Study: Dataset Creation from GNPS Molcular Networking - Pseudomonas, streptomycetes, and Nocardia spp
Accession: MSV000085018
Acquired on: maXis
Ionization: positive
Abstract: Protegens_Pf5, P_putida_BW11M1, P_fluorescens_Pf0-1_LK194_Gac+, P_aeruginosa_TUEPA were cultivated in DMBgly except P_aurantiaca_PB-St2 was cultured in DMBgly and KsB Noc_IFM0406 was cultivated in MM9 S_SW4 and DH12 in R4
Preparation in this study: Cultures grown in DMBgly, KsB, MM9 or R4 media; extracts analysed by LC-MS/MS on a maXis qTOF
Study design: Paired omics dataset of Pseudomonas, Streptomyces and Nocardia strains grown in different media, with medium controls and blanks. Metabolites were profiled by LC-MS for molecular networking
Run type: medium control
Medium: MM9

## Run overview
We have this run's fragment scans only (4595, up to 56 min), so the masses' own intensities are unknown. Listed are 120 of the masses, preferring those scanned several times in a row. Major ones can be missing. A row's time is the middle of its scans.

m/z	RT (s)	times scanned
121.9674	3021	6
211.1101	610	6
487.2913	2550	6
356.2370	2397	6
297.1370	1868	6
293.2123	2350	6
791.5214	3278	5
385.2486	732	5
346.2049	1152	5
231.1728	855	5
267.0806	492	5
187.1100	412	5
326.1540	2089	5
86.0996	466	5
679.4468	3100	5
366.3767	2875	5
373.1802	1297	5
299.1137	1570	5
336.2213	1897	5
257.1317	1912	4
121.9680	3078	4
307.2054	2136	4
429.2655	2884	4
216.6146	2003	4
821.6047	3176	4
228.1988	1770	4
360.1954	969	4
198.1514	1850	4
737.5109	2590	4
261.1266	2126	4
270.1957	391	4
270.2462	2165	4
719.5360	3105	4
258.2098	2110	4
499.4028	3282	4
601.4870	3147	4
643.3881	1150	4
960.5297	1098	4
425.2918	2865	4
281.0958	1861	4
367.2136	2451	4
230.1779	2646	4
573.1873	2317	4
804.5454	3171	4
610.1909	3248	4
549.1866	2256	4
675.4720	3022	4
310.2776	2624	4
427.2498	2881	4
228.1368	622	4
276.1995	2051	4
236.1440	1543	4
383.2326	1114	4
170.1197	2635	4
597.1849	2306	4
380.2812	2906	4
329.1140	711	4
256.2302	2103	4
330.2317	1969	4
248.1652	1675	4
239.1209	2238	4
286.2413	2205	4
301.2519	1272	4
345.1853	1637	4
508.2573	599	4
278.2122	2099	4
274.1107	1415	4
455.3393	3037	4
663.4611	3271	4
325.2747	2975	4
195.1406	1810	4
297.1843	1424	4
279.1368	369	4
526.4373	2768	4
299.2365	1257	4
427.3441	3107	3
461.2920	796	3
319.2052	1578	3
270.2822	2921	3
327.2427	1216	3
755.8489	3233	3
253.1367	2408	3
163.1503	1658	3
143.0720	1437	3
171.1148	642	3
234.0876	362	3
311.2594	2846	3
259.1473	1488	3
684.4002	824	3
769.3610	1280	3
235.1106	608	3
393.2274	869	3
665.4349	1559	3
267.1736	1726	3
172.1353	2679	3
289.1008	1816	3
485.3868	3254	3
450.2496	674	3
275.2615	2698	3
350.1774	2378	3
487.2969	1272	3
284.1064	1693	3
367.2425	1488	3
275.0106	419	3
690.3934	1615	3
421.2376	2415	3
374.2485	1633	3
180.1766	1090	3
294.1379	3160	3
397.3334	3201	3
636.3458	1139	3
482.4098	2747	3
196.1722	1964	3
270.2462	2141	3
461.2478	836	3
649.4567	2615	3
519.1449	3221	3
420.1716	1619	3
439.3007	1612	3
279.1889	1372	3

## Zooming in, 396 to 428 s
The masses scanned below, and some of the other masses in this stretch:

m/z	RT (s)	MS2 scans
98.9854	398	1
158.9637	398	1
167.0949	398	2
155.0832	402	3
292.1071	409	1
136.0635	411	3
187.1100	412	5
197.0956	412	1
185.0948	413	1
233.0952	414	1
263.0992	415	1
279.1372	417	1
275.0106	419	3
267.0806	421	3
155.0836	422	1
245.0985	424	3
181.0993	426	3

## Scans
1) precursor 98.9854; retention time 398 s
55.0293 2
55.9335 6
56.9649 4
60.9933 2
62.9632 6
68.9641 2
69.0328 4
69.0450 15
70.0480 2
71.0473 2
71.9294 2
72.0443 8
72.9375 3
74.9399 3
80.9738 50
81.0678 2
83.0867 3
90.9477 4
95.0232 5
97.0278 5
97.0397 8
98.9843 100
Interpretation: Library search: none. No formula scored well. Losses from the precursor: H2O to 80.9738, 2 H2O to 62.9632.

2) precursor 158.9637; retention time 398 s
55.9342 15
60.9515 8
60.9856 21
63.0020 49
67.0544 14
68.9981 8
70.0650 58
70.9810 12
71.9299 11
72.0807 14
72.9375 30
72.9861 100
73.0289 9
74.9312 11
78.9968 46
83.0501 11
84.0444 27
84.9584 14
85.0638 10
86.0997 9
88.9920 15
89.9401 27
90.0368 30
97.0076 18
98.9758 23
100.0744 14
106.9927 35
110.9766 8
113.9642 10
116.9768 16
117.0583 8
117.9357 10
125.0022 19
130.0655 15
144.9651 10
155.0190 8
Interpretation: Reads as salt cluster ion. This scan alone may not settle the call.

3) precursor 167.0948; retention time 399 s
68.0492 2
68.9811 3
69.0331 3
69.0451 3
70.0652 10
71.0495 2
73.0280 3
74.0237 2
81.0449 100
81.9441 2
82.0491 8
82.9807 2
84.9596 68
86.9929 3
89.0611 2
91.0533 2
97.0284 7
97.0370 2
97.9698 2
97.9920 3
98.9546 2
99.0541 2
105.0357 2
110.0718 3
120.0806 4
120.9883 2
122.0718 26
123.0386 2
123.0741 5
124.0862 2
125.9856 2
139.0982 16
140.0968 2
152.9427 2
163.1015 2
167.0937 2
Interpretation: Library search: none. No formula scored well. Losses from the precursor: CO to 139.0982, CH3NO to 122.0718. Fragments with one fitting formula: 139.0982 C6H11N4+, 122.0718 C6H8N3+, 97.0284 C5H5O2+, 81.0449 C4H5N2+, 70.0652 C4H8N+.

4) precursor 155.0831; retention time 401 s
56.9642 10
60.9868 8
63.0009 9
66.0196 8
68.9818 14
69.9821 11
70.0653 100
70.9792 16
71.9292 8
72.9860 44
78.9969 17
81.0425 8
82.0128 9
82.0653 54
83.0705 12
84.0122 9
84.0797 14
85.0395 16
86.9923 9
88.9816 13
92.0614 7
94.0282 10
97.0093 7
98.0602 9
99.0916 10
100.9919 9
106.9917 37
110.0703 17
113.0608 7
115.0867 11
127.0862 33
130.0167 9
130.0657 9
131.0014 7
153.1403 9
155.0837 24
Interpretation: Composition C7H11N2O2+; not identified further. Class: Carboxylic acids and derivatives.
Chance of each structure for C7H10N2O2 [M+H]+: Cyclo-prolylglycine, O=C1NCC(=O)N2CCCC12, p=0.26; 6,7,8,8a-tetrahydro-4H-pyrrolo[1,2-a]pyrazine-1,3-dione, O=C1CN2CCCC2C(=O)N1, p=0.03; not listed, p=0.71
Fragment ions: 70.0653 C4H8N+; 82.0653 C5H8N+; 85.0395 C3H5N2O+; 94.0282 C5H4NO+; 98.0602 C5H8NO+; 99.0916 C5H11N2+; 113.0608 C6H9O2+; 127.0862 C6H11N2O+

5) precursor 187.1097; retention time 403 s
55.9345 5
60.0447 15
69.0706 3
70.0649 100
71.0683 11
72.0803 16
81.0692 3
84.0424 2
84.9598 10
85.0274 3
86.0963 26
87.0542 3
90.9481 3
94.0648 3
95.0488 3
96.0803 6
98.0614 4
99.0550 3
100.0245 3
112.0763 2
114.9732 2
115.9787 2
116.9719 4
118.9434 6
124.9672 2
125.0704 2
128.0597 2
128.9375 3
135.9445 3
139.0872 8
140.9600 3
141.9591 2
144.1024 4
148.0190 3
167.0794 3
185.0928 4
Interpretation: Tentative composition C8H15N2O3+. The call may need more than this one scan.
Fragment ions: 60.0447 C2H6NO+; 70.0649 C4H8N+; 72.0803 C4H10N+; 86.0963 C5H12N+; 96.0803 C6H10N+; 139.0872 C7H11N2O+; 144.1024 C7H14NO2+

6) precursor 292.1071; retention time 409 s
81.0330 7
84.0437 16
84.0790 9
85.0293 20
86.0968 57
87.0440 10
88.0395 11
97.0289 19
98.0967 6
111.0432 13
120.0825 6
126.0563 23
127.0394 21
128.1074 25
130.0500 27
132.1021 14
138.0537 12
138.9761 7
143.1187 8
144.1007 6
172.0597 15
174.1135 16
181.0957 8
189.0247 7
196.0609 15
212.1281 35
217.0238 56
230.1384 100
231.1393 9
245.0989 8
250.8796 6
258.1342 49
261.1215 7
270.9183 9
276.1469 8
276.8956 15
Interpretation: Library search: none. No formula scored well. Fragments with one fitting formula: 132.1021 C6H14NO2+, 130.0500 C5H8NO3+, 128.1074 C7H14NO+, 127.0394 C6H7O3+, 98.0967 C6H12N+, 97.0289 C5H5O2+, 88.0395 C3H6NO2+, 87.0440 C4H7O2+, 86.0968 C5H12N+. Often a marker: 86.0968 (leucine or isoleucine immonium); isomers are possible.

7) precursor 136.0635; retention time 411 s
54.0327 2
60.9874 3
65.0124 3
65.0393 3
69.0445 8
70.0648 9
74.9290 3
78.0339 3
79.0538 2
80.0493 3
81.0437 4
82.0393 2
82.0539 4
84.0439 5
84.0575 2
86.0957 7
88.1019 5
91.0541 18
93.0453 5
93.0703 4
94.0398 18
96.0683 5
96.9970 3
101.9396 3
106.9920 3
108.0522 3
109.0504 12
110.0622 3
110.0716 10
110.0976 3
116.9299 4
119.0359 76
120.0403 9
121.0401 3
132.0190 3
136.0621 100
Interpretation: Composition C5H6N5+; not identified further.
Fragment ions: 69.0445 C3H5N2+; 94.0398 C4H4N3+; 109.0504 C4H5N4+; 119.0359 C5H3N4+; 136.0621 C5H6N5+ precursor

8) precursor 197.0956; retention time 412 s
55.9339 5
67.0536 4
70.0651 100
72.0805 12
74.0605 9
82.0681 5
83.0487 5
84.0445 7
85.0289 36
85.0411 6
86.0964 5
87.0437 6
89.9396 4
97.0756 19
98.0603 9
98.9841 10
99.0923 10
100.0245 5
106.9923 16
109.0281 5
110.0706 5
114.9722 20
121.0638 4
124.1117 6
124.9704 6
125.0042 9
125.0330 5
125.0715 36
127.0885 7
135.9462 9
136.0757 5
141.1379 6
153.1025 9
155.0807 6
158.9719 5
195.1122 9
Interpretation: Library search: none. No formula scored well. Fragments with one fitting formula: 124.1117 C8H14N+, 86.0964 C5H12N+, 74.0605 C3H8NO+, 72.0805 C4H10N+.

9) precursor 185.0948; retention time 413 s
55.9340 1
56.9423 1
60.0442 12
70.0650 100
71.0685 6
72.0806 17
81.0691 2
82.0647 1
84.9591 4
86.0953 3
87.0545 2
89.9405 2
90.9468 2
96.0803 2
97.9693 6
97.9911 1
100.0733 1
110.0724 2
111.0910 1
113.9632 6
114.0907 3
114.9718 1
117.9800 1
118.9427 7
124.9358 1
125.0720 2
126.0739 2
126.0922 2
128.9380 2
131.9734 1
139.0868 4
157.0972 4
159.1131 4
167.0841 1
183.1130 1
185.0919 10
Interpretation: Composition C8H13N2O3+; not identified further.
Chance of each structure for C8H12N2O3 [M+H]+: O=C1NC(CO)C(=O)N2CCCC12, p=0.47; not listed, p=0.53
Fragment ions: 60.0442 C2H6NO+; 70.0650 C4H8N+; 72.0806 C4H10N+; 185.0919 C8H13N2O3+ precursor

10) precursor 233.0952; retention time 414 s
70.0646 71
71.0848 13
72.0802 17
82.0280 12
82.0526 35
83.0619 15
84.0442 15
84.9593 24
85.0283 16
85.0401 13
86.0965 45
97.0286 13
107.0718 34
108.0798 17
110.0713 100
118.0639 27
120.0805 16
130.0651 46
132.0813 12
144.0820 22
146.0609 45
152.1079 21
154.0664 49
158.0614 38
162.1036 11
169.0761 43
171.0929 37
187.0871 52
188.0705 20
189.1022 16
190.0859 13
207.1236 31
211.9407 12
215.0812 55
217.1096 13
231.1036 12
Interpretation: Tentative composition C12H13N2O3+. The call may need more than this one scan.

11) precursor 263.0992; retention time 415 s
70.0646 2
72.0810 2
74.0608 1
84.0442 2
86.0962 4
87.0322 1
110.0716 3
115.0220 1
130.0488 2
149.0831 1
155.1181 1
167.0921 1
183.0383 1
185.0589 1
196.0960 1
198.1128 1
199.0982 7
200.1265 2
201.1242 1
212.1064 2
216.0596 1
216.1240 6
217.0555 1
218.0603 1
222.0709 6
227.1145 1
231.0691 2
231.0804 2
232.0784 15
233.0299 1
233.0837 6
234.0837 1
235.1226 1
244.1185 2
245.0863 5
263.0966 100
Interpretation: Tentative composition C12H15N4OS+.
Fragment ions: 70.0646 C4H8N+; 72.0810 C4H10N+; 74.0608 C3H8NO+; 84.0442 C4H6NO+; 110.0716 C5H8N3+; 115.0220 C5H7OS+; 149.0831 C7H9N4+; 167.0921 C7H11N4O+; 199.0982 C11H11N4+; 212.1064 C12H12N4+•; 216.0596 C11H10N3S+; 232.0784 C11H12N4S+•; 245.0863 C12H13N4S+; 263.0966 C12H15N4OS+ precursor

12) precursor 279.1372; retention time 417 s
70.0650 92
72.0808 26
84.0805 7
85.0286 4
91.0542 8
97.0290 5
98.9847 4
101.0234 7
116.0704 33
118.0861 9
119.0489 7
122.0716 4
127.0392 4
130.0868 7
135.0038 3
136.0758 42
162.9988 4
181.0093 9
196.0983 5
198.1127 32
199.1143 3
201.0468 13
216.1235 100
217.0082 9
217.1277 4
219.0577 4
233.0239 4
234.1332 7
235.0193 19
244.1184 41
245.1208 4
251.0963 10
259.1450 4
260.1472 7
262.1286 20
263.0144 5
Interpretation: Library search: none. Tentative formulas, best first: C14H19N2O4+ 0.12. Fragments with one fitting formula: 130.0868 C6H12NO2+, 118.0861 C5H12NO2+, 116.0704 C5H10NO2+, 101.0234 C4H5O3+, 97.0290 C5H5O2+, 91.0542 C7H7+, 84.0805 C5H10N+, 72.0808 C4H10N+, 70.0650 C4H8N+. Often a marker: 70.0650 (proline immonium); isomers are possible.

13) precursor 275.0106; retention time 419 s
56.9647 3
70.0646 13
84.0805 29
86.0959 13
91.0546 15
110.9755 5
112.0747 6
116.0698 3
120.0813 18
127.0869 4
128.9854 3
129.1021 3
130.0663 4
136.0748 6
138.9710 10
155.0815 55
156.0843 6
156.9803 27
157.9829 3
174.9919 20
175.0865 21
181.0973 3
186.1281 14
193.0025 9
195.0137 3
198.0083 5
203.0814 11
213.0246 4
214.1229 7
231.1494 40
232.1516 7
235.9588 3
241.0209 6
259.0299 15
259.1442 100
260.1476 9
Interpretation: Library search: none. No formula scored well. Fragments with one fitting formula: 70.0646 C4H8N+.

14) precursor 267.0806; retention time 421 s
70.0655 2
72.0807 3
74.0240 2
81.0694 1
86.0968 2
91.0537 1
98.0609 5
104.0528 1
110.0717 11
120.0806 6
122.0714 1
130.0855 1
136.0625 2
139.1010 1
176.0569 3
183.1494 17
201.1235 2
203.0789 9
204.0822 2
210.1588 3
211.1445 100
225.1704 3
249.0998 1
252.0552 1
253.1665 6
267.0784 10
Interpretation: Composition C10H16N2NaO3S+; not identified further. This ion alone may not settle the call. Some main peaks are unassigned, so the spectrum may be mixed.

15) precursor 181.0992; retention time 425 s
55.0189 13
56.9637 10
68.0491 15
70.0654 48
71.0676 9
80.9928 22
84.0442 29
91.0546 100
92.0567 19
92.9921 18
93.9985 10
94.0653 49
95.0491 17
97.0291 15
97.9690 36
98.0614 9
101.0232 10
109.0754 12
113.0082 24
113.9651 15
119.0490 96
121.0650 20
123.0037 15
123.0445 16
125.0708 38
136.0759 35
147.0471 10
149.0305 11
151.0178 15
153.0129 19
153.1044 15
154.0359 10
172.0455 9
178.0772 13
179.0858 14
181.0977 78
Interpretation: Composition C9H13N2O2+; not identified further.
Fragment ions: 68.0491 C4H6N+; 70.0654 C4H8N+; 84.0442 C4H6NO+; 91.0546 C7H7+; 94.0653 C6H8N+; 95.0491 C6H7O+; 97.0291 C5H5O2+; 109.0754 C6H9N2+; 119.0490 C8H7O+; 121.0650 C8H9O+; 123.0445 C7H7O2+; 125.0708 C6H9N2O+; 136.0759 C8H10NO+; 181.0977 C9H13N2O2+ precursor

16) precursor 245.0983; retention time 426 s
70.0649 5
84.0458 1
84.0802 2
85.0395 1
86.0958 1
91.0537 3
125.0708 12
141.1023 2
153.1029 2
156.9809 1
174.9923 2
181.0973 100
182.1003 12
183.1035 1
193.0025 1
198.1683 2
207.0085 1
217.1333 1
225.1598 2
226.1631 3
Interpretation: Ion C10H17N2O3S+, likely [M+H]+ of C10H16N2O3S; structure open.
Chance of each structure for C10H16N2O3S [M+H]+: Cyclo(L-Pro-OMet), C[S+]([O-])CCC1NC(=O)C2CCCN2C1=O, p=0.44; not listed, p=0.56
Fragment ions: 70.0649 C4H8N+; 125.0708 C6H9N2O+; 181.0973 C9H13N2O2+

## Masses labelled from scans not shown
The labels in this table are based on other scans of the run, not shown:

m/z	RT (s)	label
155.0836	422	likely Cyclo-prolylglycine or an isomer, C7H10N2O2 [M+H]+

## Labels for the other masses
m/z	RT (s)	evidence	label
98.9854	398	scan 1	no label
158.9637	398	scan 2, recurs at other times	probably a salt cluster ion (perhaps background, or a peak's tail)
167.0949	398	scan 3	no label
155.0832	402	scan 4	C7H11N2O2+
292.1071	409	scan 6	no label
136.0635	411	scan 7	C5H6N5+
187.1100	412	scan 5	tentatively C8H15N2O3+
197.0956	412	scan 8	no label
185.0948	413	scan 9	C8H13N2O3+
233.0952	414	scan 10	tentatively C12H13N2O3+
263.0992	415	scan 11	tentatively C12H15N4OS+
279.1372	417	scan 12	no label
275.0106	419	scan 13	no label
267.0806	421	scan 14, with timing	probably [M+Na]+ of the molecule that gives 245.0985 (C10H16N2O3S)
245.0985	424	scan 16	probably C10H16N2O3S [M+H]+
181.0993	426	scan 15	C9H13N2O2+

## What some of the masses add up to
- At 424 s, 2 masses probably come from one molecule, C10H16N2O3S: 245.0985 [M+H]+ and 267.0806 [M+Na]+.